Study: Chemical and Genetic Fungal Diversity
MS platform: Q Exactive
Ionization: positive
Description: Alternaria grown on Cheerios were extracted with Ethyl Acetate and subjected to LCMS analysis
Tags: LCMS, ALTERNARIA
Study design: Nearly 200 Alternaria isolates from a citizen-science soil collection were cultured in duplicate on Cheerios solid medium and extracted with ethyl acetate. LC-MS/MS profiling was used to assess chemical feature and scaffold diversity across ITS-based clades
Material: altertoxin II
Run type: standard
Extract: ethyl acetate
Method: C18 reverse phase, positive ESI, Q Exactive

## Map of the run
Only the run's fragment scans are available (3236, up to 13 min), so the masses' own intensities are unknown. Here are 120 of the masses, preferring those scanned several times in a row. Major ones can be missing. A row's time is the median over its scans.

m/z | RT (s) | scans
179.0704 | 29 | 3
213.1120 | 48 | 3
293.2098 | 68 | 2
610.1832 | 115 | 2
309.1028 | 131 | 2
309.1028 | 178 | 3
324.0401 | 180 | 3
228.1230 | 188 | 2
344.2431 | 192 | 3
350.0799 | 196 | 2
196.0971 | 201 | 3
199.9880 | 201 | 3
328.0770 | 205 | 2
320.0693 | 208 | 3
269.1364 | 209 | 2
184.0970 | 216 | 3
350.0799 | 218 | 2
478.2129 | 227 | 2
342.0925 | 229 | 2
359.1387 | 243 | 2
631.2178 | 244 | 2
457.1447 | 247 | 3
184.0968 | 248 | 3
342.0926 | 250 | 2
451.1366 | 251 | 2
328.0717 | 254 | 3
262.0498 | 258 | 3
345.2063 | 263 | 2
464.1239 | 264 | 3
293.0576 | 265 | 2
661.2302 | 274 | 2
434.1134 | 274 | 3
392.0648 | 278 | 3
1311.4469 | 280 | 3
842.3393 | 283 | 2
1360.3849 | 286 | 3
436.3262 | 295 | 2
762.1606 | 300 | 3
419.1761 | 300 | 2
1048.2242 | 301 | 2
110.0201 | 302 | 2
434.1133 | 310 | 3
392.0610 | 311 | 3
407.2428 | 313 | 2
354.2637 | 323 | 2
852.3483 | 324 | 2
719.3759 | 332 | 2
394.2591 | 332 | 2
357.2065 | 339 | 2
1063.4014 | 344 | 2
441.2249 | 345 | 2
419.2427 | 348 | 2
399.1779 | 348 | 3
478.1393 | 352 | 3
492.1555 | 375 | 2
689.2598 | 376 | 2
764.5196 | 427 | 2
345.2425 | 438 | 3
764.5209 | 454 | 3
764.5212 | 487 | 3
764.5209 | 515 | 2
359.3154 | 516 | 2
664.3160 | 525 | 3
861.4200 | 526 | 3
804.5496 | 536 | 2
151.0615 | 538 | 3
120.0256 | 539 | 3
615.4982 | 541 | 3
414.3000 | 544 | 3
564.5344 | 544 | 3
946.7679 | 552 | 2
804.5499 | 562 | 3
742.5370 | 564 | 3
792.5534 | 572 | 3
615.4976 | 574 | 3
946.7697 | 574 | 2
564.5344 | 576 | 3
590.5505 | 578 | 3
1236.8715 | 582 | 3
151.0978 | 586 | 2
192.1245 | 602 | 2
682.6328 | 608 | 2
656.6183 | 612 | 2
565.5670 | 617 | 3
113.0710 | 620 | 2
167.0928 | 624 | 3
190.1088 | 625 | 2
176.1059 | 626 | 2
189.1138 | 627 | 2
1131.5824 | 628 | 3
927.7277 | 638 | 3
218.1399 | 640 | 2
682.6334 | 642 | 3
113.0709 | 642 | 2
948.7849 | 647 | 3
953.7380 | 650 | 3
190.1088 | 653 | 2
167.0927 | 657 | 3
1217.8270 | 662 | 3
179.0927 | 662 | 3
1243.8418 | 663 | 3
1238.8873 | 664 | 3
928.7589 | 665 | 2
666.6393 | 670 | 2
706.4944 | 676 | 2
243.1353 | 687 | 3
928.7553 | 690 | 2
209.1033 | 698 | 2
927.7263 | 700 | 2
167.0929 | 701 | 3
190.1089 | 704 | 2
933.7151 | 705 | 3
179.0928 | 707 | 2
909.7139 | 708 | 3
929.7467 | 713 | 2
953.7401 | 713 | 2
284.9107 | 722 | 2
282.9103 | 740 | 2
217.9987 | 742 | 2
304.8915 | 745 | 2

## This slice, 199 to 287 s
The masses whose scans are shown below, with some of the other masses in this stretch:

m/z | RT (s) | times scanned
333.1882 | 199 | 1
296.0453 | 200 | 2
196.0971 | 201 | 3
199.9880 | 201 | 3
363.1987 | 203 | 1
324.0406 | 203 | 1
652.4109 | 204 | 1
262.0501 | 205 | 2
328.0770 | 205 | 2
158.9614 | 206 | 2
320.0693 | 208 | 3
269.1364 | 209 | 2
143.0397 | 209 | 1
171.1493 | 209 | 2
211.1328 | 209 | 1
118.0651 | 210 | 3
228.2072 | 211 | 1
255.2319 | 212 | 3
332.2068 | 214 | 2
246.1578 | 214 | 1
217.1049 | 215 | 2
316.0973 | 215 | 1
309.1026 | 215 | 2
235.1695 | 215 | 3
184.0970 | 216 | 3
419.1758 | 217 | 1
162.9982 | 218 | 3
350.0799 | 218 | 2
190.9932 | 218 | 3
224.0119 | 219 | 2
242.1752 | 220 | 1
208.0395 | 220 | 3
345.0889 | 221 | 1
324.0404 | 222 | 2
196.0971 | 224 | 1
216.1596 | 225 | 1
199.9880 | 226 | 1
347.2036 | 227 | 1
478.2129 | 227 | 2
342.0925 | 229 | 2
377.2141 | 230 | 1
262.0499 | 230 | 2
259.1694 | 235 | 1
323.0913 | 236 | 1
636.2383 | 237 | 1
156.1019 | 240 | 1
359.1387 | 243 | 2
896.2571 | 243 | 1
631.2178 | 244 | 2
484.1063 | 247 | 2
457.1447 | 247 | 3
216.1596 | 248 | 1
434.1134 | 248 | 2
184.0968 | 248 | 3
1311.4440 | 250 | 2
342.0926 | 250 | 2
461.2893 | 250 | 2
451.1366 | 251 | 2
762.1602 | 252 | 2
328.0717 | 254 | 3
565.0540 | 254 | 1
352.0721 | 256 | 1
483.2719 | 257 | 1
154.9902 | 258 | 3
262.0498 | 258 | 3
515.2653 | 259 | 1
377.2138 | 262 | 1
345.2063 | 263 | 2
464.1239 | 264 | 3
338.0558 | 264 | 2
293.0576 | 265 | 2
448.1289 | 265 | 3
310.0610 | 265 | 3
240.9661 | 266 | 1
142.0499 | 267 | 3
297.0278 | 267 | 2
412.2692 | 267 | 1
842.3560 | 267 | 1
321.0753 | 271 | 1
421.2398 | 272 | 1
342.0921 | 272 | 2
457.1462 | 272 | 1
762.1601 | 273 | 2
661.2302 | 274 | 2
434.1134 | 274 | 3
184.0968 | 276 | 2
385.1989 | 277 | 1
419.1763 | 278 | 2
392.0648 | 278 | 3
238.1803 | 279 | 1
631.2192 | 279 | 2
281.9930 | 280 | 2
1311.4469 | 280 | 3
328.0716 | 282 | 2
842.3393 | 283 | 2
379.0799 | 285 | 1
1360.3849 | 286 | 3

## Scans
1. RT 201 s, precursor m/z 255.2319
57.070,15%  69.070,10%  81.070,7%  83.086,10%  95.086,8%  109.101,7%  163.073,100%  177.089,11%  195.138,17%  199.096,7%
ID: Likely formula C16H30O2 ([M+H]+, ion C16H31O2+). Some main peaks are unassigned, so the spectrum may be mixed.

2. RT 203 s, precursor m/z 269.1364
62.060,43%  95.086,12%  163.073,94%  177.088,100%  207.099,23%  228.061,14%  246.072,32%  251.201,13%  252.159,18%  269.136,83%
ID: Tentative composition C12H22NaO5+. Another ion of the same compound would help confirm this. Confidence 0.89.
Peaks:
- m/z 269.136 C12H22NaO5+ (precursor)
- m/z 207.099 C10H16NaO3+ loss of C2H6O2
- m/z 177.088 C9H14NaO2+ loss of C3H8O3
- m/z 163.073 C8H12NaO2+
- m/z 95.086 C7H11+

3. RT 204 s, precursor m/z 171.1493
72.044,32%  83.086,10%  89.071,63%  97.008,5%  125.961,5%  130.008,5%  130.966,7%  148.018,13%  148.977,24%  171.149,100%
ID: Tentatively 3-Cyclohexyl-1,1-dimethylurea, CN(C)C(=O)NC1CCCCC1 or a related isomer (C9H18N2O, [M+H]+). Confidence 0.57.
Peaks:
- m/z 171.149 C9H19N2O+ (precursor)
- m/z 89.071 C3H9N2O+ loss of C6H10
- m/z 83.086 C6H11+ loss of C3H8N2O
- m/z 72.044 C3H6NO+ loss of C6H13N
Chance of each structure for C9H18N2O [M+H]+:
- 3-Cyclohexyl-1,1-dimethylurea, CN(C)C(=O)NC1CCCCC1: 0.48
- other: 0.52

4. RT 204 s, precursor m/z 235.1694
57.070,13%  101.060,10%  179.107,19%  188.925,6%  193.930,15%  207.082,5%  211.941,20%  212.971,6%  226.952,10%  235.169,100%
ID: Likely formula C15H22O2 ([M+H]+, ion C15H23O2+). Confidence 0.92.
Peaks:
- m/z 235.169 C15H23O2+ (precursor)
- m/z 179.107 C11H15O2+ loss of C4H8
- m/z 101.060 C5H9O2+
- m/z 57.070 C4H9+

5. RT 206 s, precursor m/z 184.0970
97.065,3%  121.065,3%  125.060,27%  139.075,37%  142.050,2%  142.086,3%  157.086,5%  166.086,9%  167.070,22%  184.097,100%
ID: The ion is C9H14NO3+. Confidence 1.00.
Peaks:
- m/z 184.097 C9H14NO3+ (precursor)
- m/z 167.070 C9H11O3+ loss of NH3
- m/z 166.086 C9H12NO2+ loss of H2O
- m/z 157.086 C8H13O3+ loss of HCN
- m/z 142.086 C7H12NO2+ loss of C2H2O
- m/z 142.050 C6H8NO3+ loss of C3H6
- m/z 139.075 C8H11O2+ loss of CH3NO
- m/z 125.060 C7H9O2+ loss of C2H5NO
- m/z 121.065 C8H9O+ loss of CH5NO2
- m/z 97.065 C6H9O+ loss of C3H5NO2

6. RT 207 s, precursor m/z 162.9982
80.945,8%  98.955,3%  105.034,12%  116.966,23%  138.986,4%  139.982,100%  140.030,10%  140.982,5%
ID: Likely inorganic or metal-containing ion. Confidence 0.80.

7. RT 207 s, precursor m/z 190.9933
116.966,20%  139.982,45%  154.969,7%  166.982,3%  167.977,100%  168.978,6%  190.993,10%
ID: Likely inorganic or metal-containing ion. Confidence 0.80.

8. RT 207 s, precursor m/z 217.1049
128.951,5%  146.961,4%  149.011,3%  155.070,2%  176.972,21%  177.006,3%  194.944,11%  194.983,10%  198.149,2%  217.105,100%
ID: No confident formula. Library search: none.

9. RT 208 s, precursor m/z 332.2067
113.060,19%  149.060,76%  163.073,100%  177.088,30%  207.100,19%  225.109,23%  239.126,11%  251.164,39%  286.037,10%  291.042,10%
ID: The ion is C16H30NO6+. This scan alone may not settle the call. Some main peaks are unassigned, so the spectrum may be mixed.

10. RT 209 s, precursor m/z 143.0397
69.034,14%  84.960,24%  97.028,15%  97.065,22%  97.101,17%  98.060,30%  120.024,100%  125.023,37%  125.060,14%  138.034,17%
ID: Small ions: 98.060 C5H8NO+, 97.065 C6H9O+, 69.034 C4H5O+. No confident formula. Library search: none.

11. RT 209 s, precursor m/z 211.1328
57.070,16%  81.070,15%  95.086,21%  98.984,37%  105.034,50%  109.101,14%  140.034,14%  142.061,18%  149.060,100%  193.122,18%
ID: Likely formula C12H18O3 ([M+H]+, ion C12H19O3+). Confidence 1.00.
Peaks:
- m/z 193.122 C12H17O2+ loss of H2O
- m/z 149.060 C9H9O2+
- m/z 109.101 C8H13+
- m/z 105.034 C7H5O+
- m/z 95.086 C7H11+
- m/z 81.070 C6H9+
- m/z 57.070 C4H9+
Chance of each structure for C12H18O3 [M+H]+:
- Jasmonic acid, CCC=CCC1C(=O)CCC1CC(=O)O: 0.14
- other: 0.86

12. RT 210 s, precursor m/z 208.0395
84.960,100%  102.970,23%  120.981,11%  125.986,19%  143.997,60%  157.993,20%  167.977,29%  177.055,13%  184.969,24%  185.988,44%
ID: No confident formula. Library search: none.

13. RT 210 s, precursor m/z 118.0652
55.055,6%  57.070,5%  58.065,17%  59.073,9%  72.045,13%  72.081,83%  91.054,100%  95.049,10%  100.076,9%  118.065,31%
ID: Tentative composition C8H8N+.

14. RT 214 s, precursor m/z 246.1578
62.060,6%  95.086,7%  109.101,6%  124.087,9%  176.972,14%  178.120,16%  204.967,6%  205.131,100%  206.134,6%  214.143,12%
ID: Tentative composition C12H21N3NaO+. Another ion of the same compound would help confirm this. Confidence 0.75.
Peaks:
- m/z 205.131 C10H18N2NaO+ loss of C2H3N
- m/z 178.120 C9H17NNaO+ loss of C3H4N2
- m/z 124.087 C6H10N3+
- m/z 109.101 C8H13+
- m/z 95.086 C7H11+
- m/z 62.060 C2H8NO+

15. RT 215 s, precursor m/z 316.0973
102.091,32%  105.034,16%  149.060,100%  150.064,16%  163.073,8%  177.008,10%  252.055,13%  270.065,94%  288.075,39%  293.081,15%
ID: Small ions: 102.091 C5H12NO+. No confident formula. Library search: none.

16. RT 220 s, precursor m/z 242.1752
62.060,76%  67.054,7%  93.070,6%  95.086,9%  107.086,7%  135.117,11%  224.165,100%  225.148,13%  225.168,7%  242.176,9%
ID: Likely formula C13H23NO3 ([M+H]+, ion C13H24NO3+). Confidence 0.92. Class: Organonitrogen compounds.
Peaks:
- m/z 242.176 C13H24NO3+ (precursor)
- m/z 225.148 C13H21O3+ loss of NH3
- m/z 224.165 C13H22NO2+ loss of H2O
- m/z 135.117 C10H15+
- m/z 107.086 C8H11+
- m/z 95.086 C7H11+
- m/z 93.070 C7H9+
- m/z 67.054 C5H7+
- m/z 62.060 C2H8NO+

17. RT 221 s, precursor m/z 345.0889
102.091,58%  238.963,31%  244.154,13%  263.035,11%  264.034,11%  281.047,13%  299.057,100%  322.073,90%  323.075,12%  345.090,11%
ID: Small ions: 102.091 C5H12NO+. No confident formula. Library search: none.

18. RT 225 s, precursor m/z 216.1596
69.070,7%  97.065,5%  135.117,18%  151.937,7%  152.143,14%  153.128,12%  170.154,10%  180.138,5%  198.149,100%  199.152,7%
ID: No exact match. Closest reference: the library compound, CCCC(C)CC(CN)CC(=O)O ([M+H]+ 188.1645), shifted by +27.9949 (+CO). That gives C11H21NO3 ([M+H]+). The link is tentative.
Peaks:
- m/z 198.149 C11H20NO2+ loss of H2O
- m/z 180.138 C11H18NO+ loss of 2 H2O
- m/z 170.154 C10H20NO+ loss of CH2O2
- m/z 153.128 C10H17O+ loss of CH5NO2
- m/z 152.143 C10H18N+ loss of CH2O2 + H2O
- m/z 135.117 C10H15+
- m/z 97.065 C6H9O+
- m/z 69.070 C5H9+

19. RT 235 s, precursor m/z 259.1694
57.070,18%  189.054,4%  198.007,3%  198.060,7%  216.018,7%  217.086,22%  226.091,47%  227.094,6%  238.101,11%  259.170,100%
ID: Tentative composition C17H23O2+. Another ion of the same compound would help confirm this.

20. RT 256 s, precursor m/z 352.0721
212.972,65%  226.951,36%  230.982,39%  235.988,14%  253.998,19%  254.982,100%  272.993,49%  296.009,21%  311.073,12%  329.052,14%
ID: Likely iron adduct ion: FeC14H20N2O5+. Confidence 0.51.

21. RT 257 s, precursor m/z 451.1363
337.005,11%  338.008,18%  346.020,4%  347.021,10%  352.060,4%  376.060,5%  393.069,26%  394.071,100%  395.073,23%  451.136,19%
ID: Tentative composition C20H28KO9+. Another ion of the same compound would help confirm this. Some main peaks are unassigned, so the spectrum may be mixed.

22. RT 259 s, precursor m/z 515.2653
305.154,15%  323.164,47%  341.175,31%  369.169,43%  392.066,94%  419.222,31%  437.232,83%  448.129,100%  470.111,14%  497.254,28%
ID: The ion is C29H39O8+. Confidence 0.97.
Peaks:
- m/z 497.254 C29H37O7+ loss of H2O
- m/z 437.232 C27H33O5+ loss of C2H6O3
- m/z 419.222 C27H31O4+
- m/z 369.169 C22H25O5+
- m/z 341.175 C21H25O4+
- m/z 323.164 C21H23O3+
- m/z 305.154 C21H21O2+

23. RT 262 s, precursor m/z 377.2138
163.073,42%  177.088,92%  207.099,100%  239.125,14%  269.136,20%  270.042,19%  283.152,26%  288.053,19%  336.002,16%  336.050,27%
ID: [M+H]+ of C14H28N6O6; best candidate, uncertain: COCN(CO)c1nc(N(COC)COC)nc(N(COC)COC)n1. This scan alone may not settle the call. Confidence 0.67.
Peaks:
- m/z 283.152 C11H19N6O3+
- m/z 207.099 C8H11N6O+
- m/z 177.088 C7H9N6+
- m/z 163.073 C6H7N6+
Chance of each structure for C14H28N6O6 [M+H]+:
- COCN(CO)c1nc(N(COC)COC)nc(N(COC)COC)n1: 0.67
- other: 0.33

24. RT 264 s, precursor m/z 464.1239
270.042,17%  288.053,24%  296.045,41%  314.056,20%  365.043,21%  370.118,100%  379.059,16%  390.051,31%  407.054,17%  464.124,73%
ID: No confident formula. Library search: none.

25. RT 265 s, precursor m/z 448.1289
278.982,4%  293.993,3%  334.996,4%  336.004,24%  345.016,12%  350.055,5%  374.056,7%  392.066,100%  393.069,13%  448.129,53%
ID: Likely metal adduct ion. Confidence 0.50.

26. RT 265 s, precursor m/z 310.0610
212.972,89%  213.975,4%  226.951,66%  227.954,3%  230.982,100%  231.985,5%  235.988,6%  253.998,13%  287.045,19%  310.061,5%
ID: Likely inorganic or metal-containing ion. Confidence 0.80.

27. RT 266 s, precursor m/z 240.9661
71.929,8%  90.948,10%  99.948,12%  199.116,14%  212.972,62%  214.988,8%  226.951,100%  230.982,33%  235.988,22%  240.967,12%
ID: Likely inorganic or metal-containing ion. Confidence 0.80.

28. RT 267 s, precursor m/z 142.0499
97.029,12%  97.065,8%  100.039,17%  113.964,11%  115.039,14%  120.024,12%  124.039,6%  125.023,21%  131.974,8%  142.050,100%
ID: The ion is C6H8NO3+. This scan alone may not settle the call. Confidence 0.97.
Peaks:
- m/z 142.050 C6H8NO3+ (precursor)
- m/z 125.023 C6H5O3+ loss of NH3
- m/z 124.039 C6H6NO2+ loss of H2O
- m/z 115.039 C5H7O3+ loss of HCN
- m/z 100.039 C4H6NO2+ loss of C2H2O
- m/z 97.029 C5H5O2+ loss of CH3NO

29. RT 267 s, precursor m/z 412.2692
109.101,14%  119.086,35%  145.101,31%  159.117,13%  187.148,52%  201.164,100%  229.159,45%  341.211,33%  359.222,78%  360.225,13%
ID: Likely formula C22H34O6 ([M+NH4]+, ion C22H38NO6+). Confidence 0.77.
Peaks:
- m/z 359.222 C22H31O4+ loss of 2 H2O + NH3
- m/z 341.211 C22H29O3+
- m/z 201.164 C15H21+
- m/z 187.148 C14H19+
- m/z 159.117 C12H15+
- m/z 145.101 C11H13+
- m/z 119.086 C9H11+
- m/z 109.101 C8H13+

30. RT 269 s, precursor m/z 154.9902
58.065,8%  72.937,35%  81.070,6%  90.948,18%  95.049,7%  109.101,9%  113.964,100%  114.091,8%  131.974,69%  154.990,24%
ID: Likely inorganic or metal-containing ion. Confidence 0.80.

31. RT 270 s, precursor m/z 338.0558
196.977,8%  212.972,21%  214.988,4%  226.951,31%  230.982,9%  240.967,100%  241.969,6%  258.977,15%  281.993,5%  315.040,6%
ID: Likely inorganic or metal-containing ion. Confidence 0.80.

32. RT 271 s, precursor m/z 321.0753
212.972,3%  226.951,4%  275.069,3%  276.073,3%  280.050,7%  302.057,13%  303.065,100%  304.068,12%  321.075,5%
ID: Neutral losses: H2O to 303.065. Candidate ion formulas, none certain: C19H13O5+ 0.85; C11H17N2O7S+ 0.12. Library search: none.

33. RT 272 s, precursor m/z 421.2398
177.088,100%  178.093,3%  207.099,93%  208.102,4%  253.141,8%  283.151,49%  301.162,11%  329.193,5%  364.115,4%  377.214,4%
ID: Likely COCOCN(COC)c1nc(N(COC)COC)nc(N(COC)COC)n1 (C16H32N6O7, [M+H]+). Confidence 0.76. Class: Organonitrogen compounds.
Peaks:
- m/z 329.193 C13H25N6O4+ loss of C3H8O3
- m/z 301.162 C11H21N6O4+
- m/z 207.099 C8H11N6O+
- m/z 177.088 C7H9N6+
Chance of each structure for C16H32N6O7 [M+H]+:
- COCOCN(COC)c1nc(N(COC)COC)nc(N(COC)COC)n1: 0.76
- other: 0.24

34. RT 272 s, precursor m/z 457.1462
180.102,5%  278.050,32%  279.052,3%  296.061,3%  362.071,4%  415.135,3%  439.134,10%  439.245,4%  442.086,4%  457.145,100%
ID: Tentative composition C22H26NaO9+. This scan alone may not settle the call.

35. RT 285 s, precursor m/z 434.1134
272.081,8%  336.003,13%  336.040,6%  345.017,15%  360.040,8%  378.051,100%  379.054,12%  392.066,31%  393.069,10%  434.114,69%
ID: Neutral losses: C3H6 to 392.066, C4H8 to 378.051. Candidate ion formulas, none certain: C17H26NO8P2+ 0.42. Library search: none.

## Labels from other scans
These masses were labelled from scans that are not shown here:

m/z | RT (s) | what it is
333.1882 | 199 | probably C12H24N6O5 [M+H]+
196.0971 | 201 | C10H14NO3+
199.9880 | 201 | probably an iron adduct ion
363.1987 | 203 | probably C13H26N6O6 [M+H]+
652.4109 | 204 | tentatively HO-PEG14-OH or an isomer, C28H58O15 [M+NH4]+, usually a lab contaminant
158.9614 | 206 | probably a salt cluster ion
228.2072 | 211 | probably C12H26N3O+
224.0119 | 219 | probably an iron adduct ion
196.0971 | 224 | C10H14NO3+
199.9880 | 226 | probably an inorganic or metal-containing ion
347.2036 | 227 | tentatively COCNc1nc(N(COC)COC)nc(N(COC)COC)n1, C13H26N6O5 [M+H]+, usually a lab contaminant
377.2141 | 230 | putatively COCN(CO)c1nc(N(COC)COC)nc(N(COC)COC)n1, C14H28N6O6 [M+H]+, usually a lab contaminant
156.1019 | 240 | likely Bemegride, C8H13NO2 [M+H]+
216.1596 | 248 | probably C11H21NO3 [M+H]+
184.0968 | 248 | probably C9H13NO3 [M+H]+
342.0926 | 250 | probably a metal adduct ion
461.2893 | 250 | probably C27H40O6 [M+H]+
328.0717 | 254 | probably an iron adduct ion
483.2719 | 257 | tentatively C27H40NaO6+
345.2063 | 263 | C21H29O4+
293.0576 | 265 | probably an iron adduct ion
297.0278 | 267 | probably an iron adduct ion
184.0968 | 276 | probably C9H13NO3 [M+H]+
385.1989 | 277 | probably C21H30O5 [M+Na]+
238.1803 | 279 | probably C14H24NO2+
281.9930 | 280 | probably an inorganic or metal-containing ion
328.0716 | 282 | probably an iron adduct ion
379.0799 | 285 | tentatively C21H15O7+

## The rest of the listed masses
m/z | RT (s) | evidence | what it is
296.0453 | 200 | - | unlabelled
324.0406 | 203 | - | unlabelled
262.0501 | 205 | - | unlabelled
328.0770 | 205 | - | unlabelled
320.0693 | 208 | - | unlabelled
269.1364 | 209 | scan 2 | tentatively C12H22NaO5+
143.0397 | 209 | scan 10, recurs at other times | unlabelled (perhaps background, or a peak's tail)
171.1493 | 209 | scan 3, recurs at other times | tentatively 3-Cyclohexyl-1,1-dimethylurea or an isomer, C9H18N2O [M+H]+ (perhaps background, or a peak's tail)
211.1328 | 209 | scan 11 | probably C12H18O3 [M+H]+
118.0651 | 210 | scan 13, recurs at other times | tentatively C8H8N+ (perhaps background, or a peak's tail)
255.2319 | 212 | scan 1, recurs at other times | probably C16H30O2 [M+H]+ (the spectrum may be mixed) (perhaps background, or a peak's tail)
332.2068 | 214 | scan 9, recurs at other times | probably C16H30NO6+ (the spectrum may be mixed) (perhaps background, or a peak's tail)
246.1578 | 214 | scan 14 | tentatively C12H21N3NaO+
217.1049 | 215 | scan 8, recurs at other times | unlabelled (perhaps background, or a peak's tail)
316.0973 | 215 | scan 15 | unlabelled
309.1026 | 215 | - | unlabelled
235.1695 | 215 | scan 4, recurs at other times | probably C15H22O2 [M+H]+ (perhaps background, or a peak's tail)
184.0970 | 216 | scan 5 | C9H14NO3+
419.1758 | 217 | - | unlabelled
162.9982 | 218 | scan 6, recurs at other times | probably an inorganic or metal-containing ion (perhaps background, or a peak's tail)
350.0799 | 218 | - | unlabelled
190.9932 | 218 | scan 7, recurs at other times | probably an inorganic or metal-containing ion (perhaps background, or a peak's tail)
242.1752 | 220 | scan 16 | probably C13H23NO3 [M+H]+
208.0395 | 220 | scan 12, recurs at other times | unlabelled (perhaps background, or a peak's tail)
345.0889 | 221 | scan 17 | unlabelled
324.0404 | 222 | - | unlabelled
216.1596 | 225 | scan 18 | probably C11H21NO3 [M+H]+
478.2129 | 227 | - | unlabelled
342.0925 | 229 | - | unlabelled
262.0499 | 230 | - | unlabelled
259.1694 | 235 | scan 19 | tentatively C17H23O2+
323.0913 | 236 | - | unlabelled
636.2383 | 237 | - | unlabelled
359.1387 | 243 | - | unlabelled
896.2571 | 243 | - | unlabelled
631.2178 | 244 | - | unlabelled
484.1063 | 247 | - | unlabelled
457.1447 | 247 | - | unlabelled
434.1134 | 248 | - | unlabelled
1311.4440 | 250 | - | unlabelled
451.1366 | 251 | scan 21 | tentatively C20H28KO9+ (the spectrum may be mixed)
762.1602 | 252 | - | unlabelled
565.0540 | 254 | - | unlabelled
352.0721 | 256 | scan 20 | probably an iron adduct ion
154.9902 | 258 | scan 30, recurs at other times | probably an inorganic or metal-containing ion (perhaps background, or a peak's tail)
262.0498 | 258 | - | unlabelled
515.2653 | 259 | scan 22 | C29H39O8+
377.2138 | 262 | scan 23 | tentatively COCN(CO)c1nc(N(COC)COC)nc(N(COC)COC)n1, C14H28N6O6 [M+H]+, usually a lab contaminant
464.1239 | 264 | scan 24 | unlabelled
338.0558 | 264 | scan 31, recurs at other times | probably an inorganic or metal-containing ion (perhaps background, or a peak's tail)
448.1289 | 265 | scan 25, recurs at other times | probably a metal adduct ion (perhaps background, or a peak's tail)
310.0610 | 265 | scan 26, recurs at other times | probably an inorganic or metal-containing ion (perhaps background, or a peak's tail)
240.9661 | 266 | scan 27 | probably an inorganic or metal-containing ion
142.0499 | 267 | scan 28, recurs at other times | probably C6H8NO3+ (perhaps background, or a peak's tail)
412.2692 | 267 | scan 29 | probably C22H34O6 [M+NH4]+
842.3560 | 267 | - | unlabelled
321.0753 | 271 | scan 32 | unlabelled
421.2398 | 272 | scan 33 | likely COCOCN(COC)c1nc(N(COC)COC)nc(N(COC)COC)n1, C16H32N6O7 [M+H]+, usually a lab contaminant
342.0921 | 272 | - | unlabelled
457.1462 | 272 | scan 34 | tentatively C22H26NaO9+
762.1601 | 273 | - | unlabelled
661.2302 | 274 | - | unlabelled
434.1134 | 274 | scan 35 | unlabelled
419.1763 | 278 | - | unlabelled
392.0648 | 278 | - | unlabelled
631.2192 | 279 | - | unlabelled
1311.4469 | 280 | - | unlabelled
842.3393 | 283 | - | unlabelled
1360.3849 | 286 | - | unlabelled